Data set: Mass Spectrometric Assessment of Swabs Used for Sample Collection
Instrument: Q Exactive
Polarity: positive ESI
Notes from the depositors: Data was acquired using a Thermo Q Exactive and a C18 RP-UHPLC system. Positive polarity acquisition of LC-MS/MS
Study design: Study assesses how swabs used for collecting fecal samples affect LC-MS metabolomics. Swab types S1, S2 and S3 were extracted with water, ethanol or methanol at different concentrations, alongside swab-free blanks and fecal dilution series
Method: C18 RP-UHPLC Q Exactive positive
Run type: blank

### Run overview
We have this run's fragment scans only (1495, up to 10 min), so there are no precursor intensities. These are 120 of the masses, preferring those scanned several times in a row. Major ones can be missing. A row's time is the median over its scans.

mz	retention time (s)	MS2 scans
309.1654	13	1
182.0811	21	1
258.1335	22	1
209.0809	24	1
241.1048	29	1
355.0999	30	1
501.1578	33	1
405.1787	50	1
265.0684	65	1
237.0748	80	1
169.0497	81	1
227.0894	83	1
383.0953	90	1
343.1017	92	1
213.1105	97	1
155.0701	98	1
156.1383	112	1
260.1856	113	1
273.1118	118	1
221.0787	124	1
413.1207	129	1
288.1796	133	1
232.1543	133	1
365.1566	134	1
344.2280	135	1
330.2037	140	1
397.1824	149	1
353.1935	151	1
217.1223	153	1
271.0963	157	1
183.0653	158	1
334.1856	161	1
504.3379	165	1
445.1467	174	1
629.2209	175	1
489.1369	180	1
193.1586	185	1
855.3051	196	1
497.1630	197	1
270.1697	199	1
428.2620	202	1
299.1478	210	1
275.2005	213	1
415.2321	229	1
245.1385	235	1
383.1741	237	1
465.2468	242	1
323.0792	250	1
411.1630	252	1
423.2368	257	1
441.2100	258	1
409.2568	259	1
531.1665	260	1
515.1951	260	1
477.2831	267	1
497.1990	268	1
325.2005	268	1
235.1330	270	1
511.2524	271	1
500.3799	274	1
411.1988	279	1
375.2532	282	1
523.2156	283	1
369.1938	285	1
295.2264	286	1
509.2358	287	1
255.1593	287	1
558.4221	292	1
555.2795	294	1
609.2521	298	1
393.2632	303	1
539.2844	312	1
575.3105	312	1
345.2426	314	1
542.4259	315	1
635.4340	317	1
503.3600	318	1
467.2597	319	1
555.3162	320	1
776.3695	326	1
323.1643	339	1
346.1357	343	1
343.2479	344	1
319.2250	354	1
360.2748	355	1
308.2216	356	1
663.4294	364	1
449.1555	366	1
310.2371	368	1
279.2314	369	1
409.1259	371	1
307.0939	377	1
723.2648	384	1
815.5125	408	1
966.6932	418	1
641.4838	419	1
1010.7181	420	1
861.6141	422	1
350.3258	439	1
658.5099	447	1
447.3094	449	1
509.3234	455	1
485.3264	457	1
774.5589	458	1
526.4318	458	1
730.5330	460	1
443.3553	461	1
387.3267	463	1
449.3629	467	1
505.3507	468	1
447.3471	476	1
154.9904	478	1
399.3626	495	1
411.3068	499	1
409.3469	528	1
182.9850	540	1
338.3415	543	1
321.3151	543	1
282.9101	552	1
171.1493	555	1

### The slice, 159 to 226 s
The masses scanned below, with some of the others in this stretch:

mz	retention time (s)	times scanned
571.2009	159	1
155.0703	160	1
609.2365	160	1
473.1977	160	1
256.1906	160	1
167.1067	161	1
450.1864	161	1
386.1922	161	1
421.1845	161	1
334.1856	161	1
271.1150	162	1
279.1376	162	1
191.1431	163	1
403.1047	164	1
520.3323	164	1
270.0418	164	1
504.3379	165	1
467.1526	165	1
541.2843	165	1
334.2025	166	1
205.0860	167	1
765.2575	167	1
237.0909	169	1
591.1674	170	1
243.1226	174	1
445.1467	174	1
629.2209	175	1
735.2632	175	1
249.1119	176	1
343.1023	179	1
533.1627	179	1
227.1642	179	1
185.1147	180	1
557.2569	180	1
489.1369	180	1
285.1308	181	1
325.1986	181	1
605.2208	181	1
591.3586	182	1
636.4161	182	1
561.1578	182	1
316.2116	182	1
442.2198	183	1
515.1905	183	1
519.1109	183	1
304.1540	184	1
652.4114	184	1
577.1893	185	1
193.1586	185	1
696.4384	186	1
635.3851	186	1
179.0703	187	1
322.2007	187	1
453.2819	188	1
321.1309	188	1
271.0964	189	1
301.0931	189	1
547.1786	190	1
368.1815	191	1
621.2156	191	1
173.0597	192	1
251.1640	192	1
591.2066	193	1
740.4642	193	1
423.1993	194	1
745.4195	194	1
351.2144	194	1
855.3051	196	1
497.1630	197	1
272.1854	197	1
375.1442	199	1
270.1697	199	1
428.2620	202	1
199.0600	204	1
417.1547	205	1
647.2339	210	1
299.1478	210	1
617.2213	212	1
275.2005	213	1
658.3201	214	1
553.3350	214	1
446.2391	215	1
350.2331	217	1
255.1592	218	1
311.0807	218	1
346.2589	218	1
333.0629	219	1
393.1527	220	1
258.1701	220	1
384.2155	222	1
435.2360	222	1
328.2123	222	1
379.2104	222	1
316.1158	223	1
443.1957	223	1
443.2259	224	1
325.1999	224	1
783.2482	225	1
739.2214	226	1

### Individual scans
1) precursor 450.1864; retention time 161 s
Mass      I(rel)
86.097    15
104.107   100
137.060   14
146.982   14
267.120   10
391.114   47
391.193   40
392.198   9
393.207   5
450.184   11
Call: Probably LPC 9:1;O2, C17H34NO9P, as [M+Na]+. Estimated probability 0.89.
Peak formulas, by exact mass:
- 86.097 C5H12N+
- 104.107 C5H14NO+
- 137.060 C8H9O2+
- 146.982 C2H5NaO4P+
- 267.120 C12H20NaO5+
- 391.114 C14H25NaO9P+ (C3H9N lost)
- 450.184 C17H34NNaO9P+ precursor

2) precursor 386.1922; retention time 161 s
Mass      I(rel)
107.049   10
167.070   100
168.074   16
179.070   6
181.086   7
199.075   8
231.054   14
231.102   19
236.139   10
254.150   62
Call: C17H28N3O7+; most likely C17H27N3O7 as [M+H]+. No structure assigned. This scan alone may not settle the call. Estimated probability 0.88.
Peak formulas, by exact mass:
- 107.049 C7H7O+
- 167.070 C9H11O3+
- 179.070 C10H11O3+
- 181.086 C10H13O3+
- 199.075 C13H11O2+
- 231.102 C14H15O3+
- 236.139 C12H18N3O2+
- 254.150 C12H20N3O3+

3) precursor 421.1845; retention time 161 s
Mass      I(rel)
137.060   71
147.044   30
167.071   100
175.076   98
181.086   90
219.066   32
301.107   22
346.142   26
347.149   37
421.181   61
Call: Candidate ion formulas, none certain: C22H29O8+, score 0.41.

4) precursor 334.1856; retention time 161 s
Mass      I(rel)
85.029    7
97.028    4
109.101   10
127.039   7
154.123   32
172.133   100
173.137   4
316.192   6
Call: C15H28NO7+; most likely C15H27NO7 as [M+H]+. No structure assigned. Estimated probability 0.86.
Peak formulas, by exact mass:
- 85.029 C4H5O2+
- 97.028 C5H5O2+
- 109.101 C8H13+
- 127.039 C6H7O3+
- 154.123 C9H16NO+
- 172.133 C9H18NO2+

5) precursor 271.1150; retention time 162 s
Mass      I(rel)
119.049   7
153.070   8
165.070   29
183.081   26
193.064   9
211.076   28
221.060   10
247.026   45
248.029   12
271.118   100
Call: Reads as calcium adduct ion (CaC11H23N2OS+). Estimated probability 0.51.

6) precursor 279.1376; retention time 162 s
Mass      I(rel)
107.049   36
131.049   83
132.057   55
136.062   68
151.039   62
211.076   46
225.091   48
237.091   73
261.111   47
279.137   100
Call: C19H19O2+; most likely C19H18O2 as [M+H]+. No structure assigned. Estimated probability 0.82.
Peak formulas, by exact mass:
- 107.049 C7H7O+
- 131.049 C9H7O+
- 132.057 C9H8O+•
- 211.076 C14H11O2+ (C5H8 lost)
- 225.091 C15H13O2+ (C4H6 lost)
- 237.091 C16H13O2+ (C3H6 lost)
- 279.137 C19H19O2+ precursor

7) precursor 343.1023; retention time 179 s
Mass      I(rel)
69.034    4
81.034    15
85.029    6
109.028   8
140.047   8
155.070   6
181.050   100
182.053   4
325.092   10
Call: [M+H-H2O]+ of C15H20O10; a weak lead is COc1cc(C(=O)OCC2OC(O)C(O)C(O)C2O)cc(OC)c1O or something close to it. Estimated probability 0.52. Likely class: Tannins.
Structure candidates for C15H20O10 [M+H-H2O]+, most likely first:
- COc1cc(C(=O)OCC2OC(O)C(O)C(O)C2O)cc(OC)c1O 0.39
- Benzoic acid + 1O, 2MeO, O-Hex, COc1cc(C(=O)OC2OC(CO)C(O)C(O)C2O)cc(OC)c1O 0.05
- not listed 0.56
Peak formulas, by exact mass:
- 69.034 C4H5O+
- 81.034 C5H5O+
- 85.029 C4H5O2+
- 109.028 C6H5O2+
- 155.070 C8H11O3+
- 181.050 C9H9O4+
- 325.092 C15H17O8+ (H2O lost)

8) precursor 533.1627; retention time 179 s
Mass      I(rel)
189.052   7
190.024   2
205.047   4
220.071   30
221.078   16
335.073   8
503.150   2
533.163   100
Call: C24H30NaO12+; most likely C24H30O12 as [M+Na]+. No structure assigned. Estimated probability 0.88.
Peak formulas, by exact mass:
- 189.052 C9H10NaO3+
- 205.047 C9H10NaO4+
- 220.071 C10H13NaO4+•
- 221.078 C10H14NaO4+
- 335.073 C14H16NaO8+
- 533.163 C24H30NaO12+ precursor

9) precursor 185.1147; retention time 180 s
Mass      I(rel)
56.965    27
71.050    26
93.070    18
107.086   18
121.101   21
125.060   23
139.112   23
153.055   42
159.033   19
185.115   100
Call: Likely inorganic or metal-containing ion. This scan alone may not settle the call. Estimated probability 0.78.

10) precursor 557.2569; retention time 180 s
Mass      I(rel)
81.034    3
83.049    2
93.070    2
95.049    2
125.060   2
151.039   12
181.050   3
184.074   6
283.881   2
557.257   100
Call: Fragments with one fitting formula: 125.060 C7H9O2+, 95.049 C6H7O+, 93.070 C7H9+, 83.049 C5H7O+, 81.034 C5H5O+.

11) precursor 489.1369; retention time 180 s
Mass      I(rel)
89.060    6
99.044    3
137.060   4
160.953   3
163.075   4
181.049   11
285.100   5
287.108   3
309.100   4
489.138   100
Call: Candidate ion formulas, none certain: C14H32N2NaO11P2+, score 0.15. Fragments with one fitting formula: 99.044 C5H7O2+, 89.060 C4H9O2+.

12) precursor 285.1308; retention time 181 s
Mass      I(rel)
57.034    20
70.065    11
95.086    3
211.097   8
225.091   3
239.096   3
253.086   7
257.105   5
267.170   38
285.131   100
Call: Fragments with one fitting formula: 95.086 C7H11+, 70.065 C4H8N+, 57.034 C3H5O+.

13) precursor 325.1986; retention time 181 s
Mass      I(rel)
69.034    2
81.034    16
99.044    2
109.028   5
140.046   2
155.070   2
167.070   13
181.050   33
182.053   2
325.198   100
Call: Fragments with one fitting formula: 109.028 C6H5O2+, 99.044 C5H7O2+, 81.034 C5H5O+, 69.034 C4H5O+.

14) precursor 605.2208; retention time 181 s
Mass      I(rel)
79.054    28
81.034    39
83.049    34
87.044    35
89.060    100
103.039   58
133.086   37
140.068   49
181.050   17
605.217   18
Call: Ion formula probably C28H38NaO13+. This scan alone may not settle the call. Estimated probability 0.81.
Structure candidates for C28H38O13 [M+Na]+, most likely first:
- 5,5'-Dimethoxylariciresinol 4-O-glucoside, COc1cc(CC2COC(c3cc(OC)c(OC4OC(CO)C(O)C(O)C4O)c(OC)c3)C2CO)cc(OC)c1O 0.10
- Tortoside B (Manglieside E), COc1cc(C2OCC(Cc3cc(OC)c(OC4OC(CO)C(O)C(O)C4O)c(OC)c3)C2CO)cc(OC)c1O 0.05
- COc1cc(C2c3cc(OC)c(OC)c(O)c3CC(CO)C2CO)cc(OC)c1OC1OC(CO)C(O)C(O)C1O 0.03
- not listed 0.82
Peak formulas, by exact mass:
- 79.054 C6H7+
- 81.034 C5H5O+
- 83.049 C5H7O+
- 87.044 C4H7O2+
- 89.060 C4H9O2+
- 103.039 C4H7O3+
- 133.086 C6H13O3+
- 181.050 C9H9O4+
- 605.217 C28H38NaO13+ precursor

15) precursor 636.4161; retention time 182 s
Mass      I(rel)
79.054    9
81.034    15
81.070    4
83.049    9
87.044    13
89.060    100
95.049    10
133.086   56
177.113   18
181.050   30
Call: Ion formula probably C28H62NO14+. Estimated probability 0.54.
Structure candidates for C28H58O14 [M+NH4]+, most likely first:
- OCCOCCOCCOCCOCCOCCOCCCCOCCOCCOCCOCCOCCOCCO (in silico) 0.14
- not listed 0.86
Peak formulas, by exact mass:
- 79.054 C6H7+
- 81.034 C5H5O+
- 81.070 C6H9+
- 83.049 C5H7O+
- 87.044 C4H7O2+
- 89.060 C4H9O2+
- 95.049 C6H7O+
- 133.086 C6H13O3+
- 177.113 C8H17O4+
- 181.050 C9H9O4+

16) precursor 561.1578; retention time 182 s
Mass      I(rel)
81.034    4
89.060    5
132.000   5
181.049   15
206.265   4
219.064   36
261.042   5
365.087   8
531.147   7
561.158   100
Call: C25H30NaO13+; most likely C25H30O13 as [M+Na]+. No structure assigned.

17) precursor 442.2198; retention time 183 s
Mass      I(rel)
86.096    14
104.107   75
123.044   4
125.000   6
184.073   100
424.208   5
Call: C18H37NO9P+; most likely C18H36NO9P as [M+H]+. No structure assigned. Estimated probability 0.91. Likely class: Glycerophospholipids.
Peak formulas, by exact mass:
- 86.096 C5H12N+
- 104.107 C5H14NO+
- 123.044 C7H7O2+
- 125.000 C2H6O4P+
- 184.073 C5H15NO4P+

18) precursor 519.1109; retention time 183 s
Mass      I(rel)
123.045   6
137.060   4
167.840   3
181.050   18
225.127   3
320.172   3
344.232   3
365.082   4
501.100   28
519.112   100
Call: C22H24NaO13+; most likely C22H24O13 as [M+Na]+. No structure assigned. Estimated probability 0.93. Likely class: Tannins.
Structure candidates for C22H24O13 [M+Na]+, most likely first:
- COc1cc(C(=O)OCC2OC(Oc3ccc(O)c(C(=O)O)c3)C(O)C(O)C2O)cc(OC)c1O 0.48
- not listed 0.52
Peak formulas, by exact mass:
- 123.045 C7H7O2+
- 137.060 C8H9O2+
- 181.050 C9H9O4+
- 225.127 C16H17O+
- 501.100 C22H22NaO12+ (H2O lost)
- 519.112 C22H24NaO13+ precursor

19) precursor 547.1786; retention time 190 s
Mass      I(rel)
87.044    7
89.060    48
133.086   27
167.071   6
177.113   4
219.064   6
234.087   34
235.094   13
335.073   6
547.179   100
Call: C25H32NaO12+; most likely C25H32O12 as [M+Na]+. No structure assigned. Estimated probability 0.95.
Structure candidates for C25H32O12 [M+Na]+, most likely first:
- COc1cc(C(=O)OCC2OC(Oc3c(OC)cc(CCCO)cc3OC)C(O)C(O)C2O)ccc1O (in silico) 0.21
- not listed 0.79
Peak formulas, by exact mass:
- 87.044 C4H7O2+
- 89.060 C4H9O2+
- 133.086 C6H13O3+
- 167.071 C9H11O3+
- 177.113 C8H17O4+
- 234.087 C11H15NaO4+•
- 235.094 C11H16NaO4+
- 547.179 C25H32NaO12+ precursor

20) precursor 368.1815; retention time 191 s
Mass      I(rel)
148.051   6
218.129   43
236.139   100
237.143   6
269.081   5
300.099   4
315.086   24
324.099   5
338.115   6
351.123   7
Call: C17H26N3O6+; most likely C17H25N3O6 as [M+H]+. No structure assigned. Estimated probability 0.91.
Structure candidates for C17H25N3O6 [M+H]+, most likely first:
- CCCCCC(O)c1cnc2ccn(C3OC(CO)C(O)C3O)c(=O)n12 (in silico) 0.16
- CCCC(=O)CC(C)=Cc1cn(C2OC(CO)C(O)C2O)c(=O)nc1N 0.05
- not listed 0.79
Peak formulas, by exact mass:
- 148.051 C7H6N3O+
- 218.129 C12H16N3O+
- 236.139 C12H18N3O2+

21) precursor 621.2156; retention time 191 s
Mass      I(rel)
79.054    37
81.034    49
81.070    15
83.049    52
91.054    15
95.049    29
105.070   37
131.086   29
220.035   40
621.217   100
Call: C28H38NaO14+; most likely C28H38O14 as [M+Na]+. No structure assigned. This scan alone may not settle the call. Estimated probability 0.88.
Structure candidates for C28H38O14 [M+Na]+, most likely first:
- COc1cc(C(=O)OCC2OC(OC(C=CC3(O)C4(C)COC3(C)CC(=O)C4)CO)C(O)C(O)C2O)cc(OC)c1O (in silico) 0.05
- COc1cc(CCCO)ccc1OC(CO)COC1OC(COC(=O)c2cc(OC)c(O)c(OC)c2)C(O)C(O)C1O (in silico) 0.05
- not listed 0.90
Peak formulas, by exact mass:
- 79.054 C6H7+
- 81.034 C5H5O+
- 81.070 C6H9+
- 83.049 C5H7O+
- 91.054 C7H7+
- 95.049 C6H7O+
- 105.070 C8H9+
- 131.086 C10H11+
- 621.217 C28H38NaO14+ precursor

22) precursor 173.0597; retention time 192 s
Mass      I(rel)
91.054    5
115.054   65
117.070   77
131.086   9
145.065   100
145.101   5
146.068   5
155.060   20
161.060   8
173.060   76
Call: Ion formula C11H9O2+; adduct and structure open. Estimated probability 1.00.
Peak formulas, by exact mass:
- 91.054 C7H7+ (C4H2O2 lost)
- 115.054 C9H7+ (C2H2O2 lost)
- 117.070 C9H9+ (C2O2 lost)
- 145.065 C10H9O+ (CO lost)
- 173.060 C11H9O2+ precursor

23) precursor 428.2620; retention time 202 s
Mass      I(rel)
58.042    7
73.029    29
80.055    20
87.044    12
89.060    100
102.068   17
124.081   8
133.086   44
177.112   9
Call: Candidate ion formulas, none certain: C20H39NNaO7+, score 0.11. Fragments with one fitting formula: 133.086 C6H13O3+, 89.060 C4H9O2+, 87.044 C4H7O2+, 73.029 C3H5O2+.

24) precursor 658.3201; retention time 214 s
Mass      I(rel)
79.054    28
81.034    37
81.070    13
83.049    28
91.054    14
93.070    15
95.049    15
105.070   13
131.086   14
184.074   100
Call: Candidate ion formulas, none certain: C28H53NO14P+, score 0.26. Fragments with one fitting formula: 131.086 C10H11+, 105.070 C8H9+, 95.049 C6H7O+, 93.070 C7H9+, 91.054 C7H7+, 83.049 C5H7O+, 81.070 C6H9+, 81.034 C5H5O+, 79.054 C6H7+.

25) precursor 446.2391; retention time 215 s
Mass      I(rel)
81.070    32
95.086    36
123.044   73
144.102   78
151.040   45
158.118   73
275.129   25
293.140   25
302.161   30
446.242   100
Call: Fragments with one fitting formula: 158.118 C8H16NO2+, 144.102 C7H14NO2+, 123.044 C7H7O2+, 95.086 C7H11+, 81.070 C6H9+.

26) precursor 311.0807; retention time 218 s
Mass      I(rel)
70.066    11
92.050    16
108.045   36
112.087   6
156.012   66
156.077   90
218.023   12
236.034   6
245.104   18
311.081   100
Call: [M+H]+, C12H14N4O4S, COc1cc(NS(=O)(=O)c2ccc(N)cc2)nc(OC)n1, Sulfadimethoxine [level 2] The isomer Sulfadoxine (COc1ncnc(NS(=O)(=O)c2ccc(N)cc2)c1OC) fits about as well. Class: Benzene and substituted derivatives.
Peak formulas, by exact mass:
- 92.050 C6H6N+
- 108.045 C6H6NO+
- 156.012 C6H6NO2S+
- 156.077 C6H10N3O2+
- 218.023 C6H8N3O4S+ (C6H7N lost)
- 245.104 C12H13N4O2+ (H2O2S lost)
- 311.081 C12H15N4O4S+ precursor

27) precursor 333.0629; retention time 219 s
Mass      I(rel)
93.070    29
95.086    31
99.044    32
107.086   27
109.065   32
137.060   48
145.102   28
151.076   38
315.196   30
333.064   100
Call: Comes out with scan 26, and together they fit one molecule, C12H14N4O4S, as [M+H]+ there and [M+Na]+ here. [M+Na]+ of C12H14N4O4S, probably Sulfadimethoxine, COc1cc(NS(=O)(=O)c2ccc(N)cc2)nc(OC)n1. Estimated probability 0.74. Likely class: Benzene and substituted derivatives. Another ion of the same compound would help confirm this.
Peak formulas, by exact mass:
- 93.070 C7H9+
- 95.086 C7H11+
- 99.044 C5H7O2+
- 107.086 C8H11+
- 109.065 C7H9O+
- 137.060 C8H9O2+
- 151.076 C9H11O2+
- 333.064 C12H14N4NaO4S+ precursor

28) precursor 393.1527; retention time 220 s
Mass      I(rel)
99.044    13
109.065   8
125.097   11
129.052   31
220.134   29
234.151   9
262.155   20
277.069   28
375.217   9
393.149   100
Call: Fragments with one fitting formula: 125.097 C8H13O+, 109.065 C7H9O+, 99.044 C5H7O2+.

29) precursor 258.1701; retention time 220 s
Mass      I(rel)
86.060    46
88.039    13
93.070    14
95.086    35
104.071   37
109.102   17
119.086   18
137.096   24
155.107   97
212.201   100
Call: C13H24NO4+; most likely C13H23NO4 as [M+H]+. No structure assigned. Estimated probability 0.86.
Peak formulas, by exact mass:
- 86.060 C4H8NO+
- 88.039 C3H6NO2+
- 93.070 C7H9+
- 95.086 C7H11+
- 104.071 C4H10NO2+
- 109.102 C8H13+
- 119.086 C9H11+
- 137.096 C9H13O+
- 155.107 C9H15O2+

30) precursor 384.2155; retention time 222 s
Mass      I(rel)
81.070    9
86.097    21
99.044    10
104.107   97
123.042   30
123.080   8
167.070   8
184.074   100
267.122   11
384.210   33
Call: Tentatively the lipid LPC 8:0 (C16H34NO7P, [M+H]+). Estimated probability 0.58.
Peak formulas, by exact mass:
- 81.070 C6H9+
- 86.097 C5H12N+
- 99.044 C5H7O2+
- 104.107 C5H14NO+
- 123.080 C8H11O+
- 167.070 C9H11O3+
- 184.074 C5H15NO4P+

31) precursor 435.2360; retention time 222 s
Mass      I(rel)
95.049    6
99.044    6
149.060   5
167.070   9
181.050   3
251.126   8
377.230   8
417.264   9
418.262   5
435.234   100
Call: Fragments with one fitting formula: 99.044 C5H7O2+, 95.049 C6H7O+.

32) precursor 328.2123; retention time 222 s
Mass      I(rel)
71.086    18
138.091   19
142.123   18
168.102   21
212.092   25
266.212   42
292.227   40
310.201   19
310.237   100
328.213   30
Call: Ion formula C17H30NO5+; adduct and structure open. This scan alone may not settle the call. Estimated probability 0.92.
Peak formulas, by exact mass:
- 71.086 C5H11+
- 138.091 C8H12NO+
- 142.123 C8H16NO+
- 168.102 C9H14NO2+
- 212.092 C10H14NO4+
- 266.212 C16H28NO2+ (CH2O3 lost)
- 310.201 C17H28NO4+ (H2O lost)
- 328.213 C17H30NO5+ precursor

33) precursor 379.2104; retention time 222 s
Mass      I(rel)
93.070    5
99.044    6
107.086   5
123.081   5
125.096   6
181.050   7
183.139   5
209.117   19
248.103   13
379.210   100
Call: Fragments with one fitting formula: 125.096 C8H13O+, 123.081 C8H11O+, 107.086 C8H11+, 99.044 C5H7O2+, 93.070 C7H9+.

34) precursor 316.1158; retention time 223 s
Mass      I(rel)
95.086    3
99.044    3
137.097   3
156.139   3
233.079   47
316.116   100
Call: Candidate ion formulas, none certain: C10H23NO8P+, score 0.57. Assuming C10H23NO8P+: fragments: 233.079 C6H18O7P+, 156.139 C9H18NO+, 137.097 C9H13O+, 99.044 C5H7O2+, 95.086 C7H11+.

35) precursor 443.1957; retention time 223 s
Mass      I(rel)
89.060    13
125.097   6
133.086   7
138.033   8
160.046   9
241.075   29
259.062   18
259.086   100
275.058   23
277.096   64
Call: Candidate ion formulas, none certain: C19H31N4O6S+, score 0.11. Fragments with one fitting formula: 133.086 C6H13O3+, 125.097 C8H13O+, 89.060 C4H9O2+.

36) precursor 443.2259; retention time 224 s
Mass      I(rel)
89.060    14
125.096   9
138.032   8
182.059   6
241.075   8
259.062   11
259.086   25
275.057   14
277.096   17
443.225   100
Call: Fragments with one fitting formula: 125.096 C8H13O+, 89.060 C4H9O2+.

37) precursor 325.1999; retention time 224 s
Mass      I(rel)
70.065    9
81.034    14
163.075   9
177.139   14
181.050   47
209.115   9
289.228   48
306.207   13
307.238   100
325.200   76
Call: Ion formula probably C18H29O5+. This scan alone may not settle the call.

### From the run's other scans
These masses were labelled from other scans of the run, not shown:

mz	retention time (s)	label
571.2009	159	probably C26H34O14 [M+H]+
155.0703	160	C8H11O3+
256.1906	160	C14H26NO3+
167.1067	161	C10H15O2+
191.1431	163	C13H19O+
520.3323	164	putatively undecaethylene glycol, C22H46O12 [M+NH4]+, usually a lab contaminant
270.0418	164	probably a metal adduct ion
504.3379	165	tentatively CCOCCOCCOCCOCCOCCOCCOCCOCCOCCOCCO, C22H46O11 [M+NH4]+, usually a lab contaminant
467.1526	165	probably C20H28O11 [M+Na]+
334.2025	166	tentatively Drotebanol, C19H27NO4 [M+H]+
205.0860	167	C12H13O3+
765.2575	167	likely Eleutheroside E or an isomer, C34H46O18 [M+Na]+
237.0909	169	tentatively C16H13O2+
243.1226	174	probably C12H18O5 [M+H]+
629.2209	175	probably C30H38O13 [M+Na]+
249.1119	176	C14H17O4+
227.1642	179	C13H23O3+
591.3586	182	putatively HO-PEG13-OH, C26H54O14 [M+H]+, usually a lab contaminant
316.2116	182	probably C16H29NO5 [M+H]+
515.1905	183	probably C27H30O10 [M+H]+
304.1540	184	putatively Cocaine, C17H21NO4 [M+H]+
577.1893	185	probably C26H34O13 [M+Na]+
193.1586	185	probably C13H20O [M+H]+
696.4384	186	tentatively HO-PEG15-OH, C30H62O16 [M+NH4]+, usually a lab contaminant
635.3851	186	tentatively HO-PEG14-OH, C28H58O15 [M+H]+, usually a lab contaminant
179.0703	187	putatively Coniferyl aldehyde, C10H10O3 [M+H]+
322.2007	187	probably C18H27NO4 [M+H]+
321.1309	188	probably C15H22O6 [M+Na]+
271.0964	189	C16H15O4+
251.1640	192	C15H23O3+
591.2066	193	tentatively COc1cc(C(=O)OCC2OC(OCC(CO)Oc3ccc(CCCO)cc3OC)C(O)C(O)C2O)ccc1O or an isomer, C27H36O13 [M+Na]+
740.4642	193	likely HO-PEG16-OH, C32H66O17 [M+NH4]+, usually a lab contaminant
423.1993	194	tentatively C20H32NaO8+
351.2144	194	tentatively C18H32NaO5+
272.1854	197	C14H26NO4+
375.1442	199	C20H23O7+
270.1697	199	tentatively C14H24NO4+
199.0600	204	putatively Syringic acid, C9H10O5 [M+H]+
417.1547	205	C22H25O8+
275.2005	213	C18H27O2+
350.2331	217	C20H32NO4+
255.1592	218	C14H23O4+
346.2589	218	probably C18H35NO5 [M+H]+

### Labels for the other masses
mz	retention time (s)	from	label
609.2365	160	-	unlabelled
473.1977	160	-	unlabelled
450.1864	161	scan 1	likely LPC 9:1;O2, C17H34NO9P [M+Na]+
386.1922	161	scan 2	probably C17H27N3O7 [M+H]+
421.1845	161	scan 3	unlabelled
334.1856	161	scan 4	probably C15H27NO7 [M+H]+
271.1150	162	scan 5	probably a calcium adduct ion
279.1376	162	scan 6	probably C19H18O2 [M+H]+
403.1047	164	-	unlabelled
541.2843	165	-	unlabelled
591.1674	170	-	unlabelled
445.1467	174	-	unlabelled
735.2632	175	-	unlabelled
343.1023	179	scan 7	tentatively COc1cc(C(=O)OCC2OC(O)C(O)C(O)C2O)cc(OC)c1O or an isomer, C15H20O10 [M+H-H2O]+
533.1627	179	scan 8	probably C24H30O12 [M+Na]+
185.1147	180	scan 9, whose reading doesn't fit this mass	unlabelled
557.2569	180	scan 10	unlabelled
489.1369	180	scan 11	unlabelled
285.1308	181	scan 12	unlabelled
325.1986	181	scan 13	unlabelled
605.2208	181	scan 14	tentatively C28H38NaO13+
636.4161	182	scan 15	tentatively C28H62NO14+, in a PEG-type series, so probably a contaminant
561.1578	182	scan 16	probably C25H30O13 [M+Na]+
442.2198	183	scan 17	probably C18H36NO9P [M+H]+
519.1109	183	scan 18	probably C22H24O13 [M+Na]+
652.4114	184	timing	probably [M+NH4]+ of the molecule that gives 635.3851 (tentatively HO-PEG14-OH), usually a lab contaminant
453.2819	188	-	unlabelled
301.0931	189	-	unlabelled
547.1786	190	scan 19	probably C25H32O12 [M+Na]+
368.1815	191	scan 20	probably C17H25N3O6 [M+H]+
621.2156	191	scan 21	probably C28H38O14 [M+Na]+
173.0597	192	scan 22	C11H9O2+
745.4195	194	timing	probably [M+Na]+ of the molecule that gives 740.4642 (likely HO-PEG16-OH), usually a lab contaminant
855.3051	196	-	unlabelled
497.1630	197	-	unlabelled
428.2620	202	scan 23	unlabelled
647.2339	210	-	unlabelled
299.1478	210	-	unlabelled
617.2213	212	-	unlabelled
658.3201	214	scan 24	unlabelled
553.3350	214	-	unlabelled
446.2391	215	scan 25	unlabelled
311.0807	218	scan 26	putatively Sulfadimethoxine or an isomer, C12H14N4O4S [M+H]+, often an added standard
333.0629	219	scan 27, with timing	probably [M+Na]+ of the molecule that gives 311.0807 (putatively Sulfadimethoxine or an isomer), often an added standard
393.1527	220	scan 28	unlabelled
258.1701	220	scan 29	probably C13H23NO4 [M+H]+
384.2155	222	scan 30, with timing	tentatively LPC 8:0, C16H34NO7P [M+H]+, though it may just be [M+K]+ of the molecule that gives 346.2589 (C18H35NO5)
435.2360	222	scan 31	unlabelled
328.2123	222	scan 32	probably C17H30NO5+
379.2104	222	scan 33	unlabelled
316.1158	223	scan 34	unlabelled
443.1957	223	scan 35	unlabelled
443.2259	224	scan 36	unlabelled
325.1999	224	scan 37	tentatively C18H29O5+
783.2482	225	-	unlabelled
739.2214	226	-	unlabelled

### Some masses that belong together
- At 186 s, 2 masses probably come from one molecule, tentatively HO-PEG14-OH (C28H58O15), usually a lab contaminant: 635.3851 [M+H]+ and 652.4114 [M+NH4]+.
- At 193 s, 2 masses probably come from one molecule, likely HO-PEG16-OH (C32H66O17), usually a lab contaminant: 740.4642 [M+NH4]+ and 745.4195 [M+Na]+.
- At 218 s, 2 masses probably come from one molecule, putatively Sulfadimethoxine or an isomer (C12H14N4O4S), often an added standard: 311.0807 [M+H]+ and 333.0629 [M+Na]+.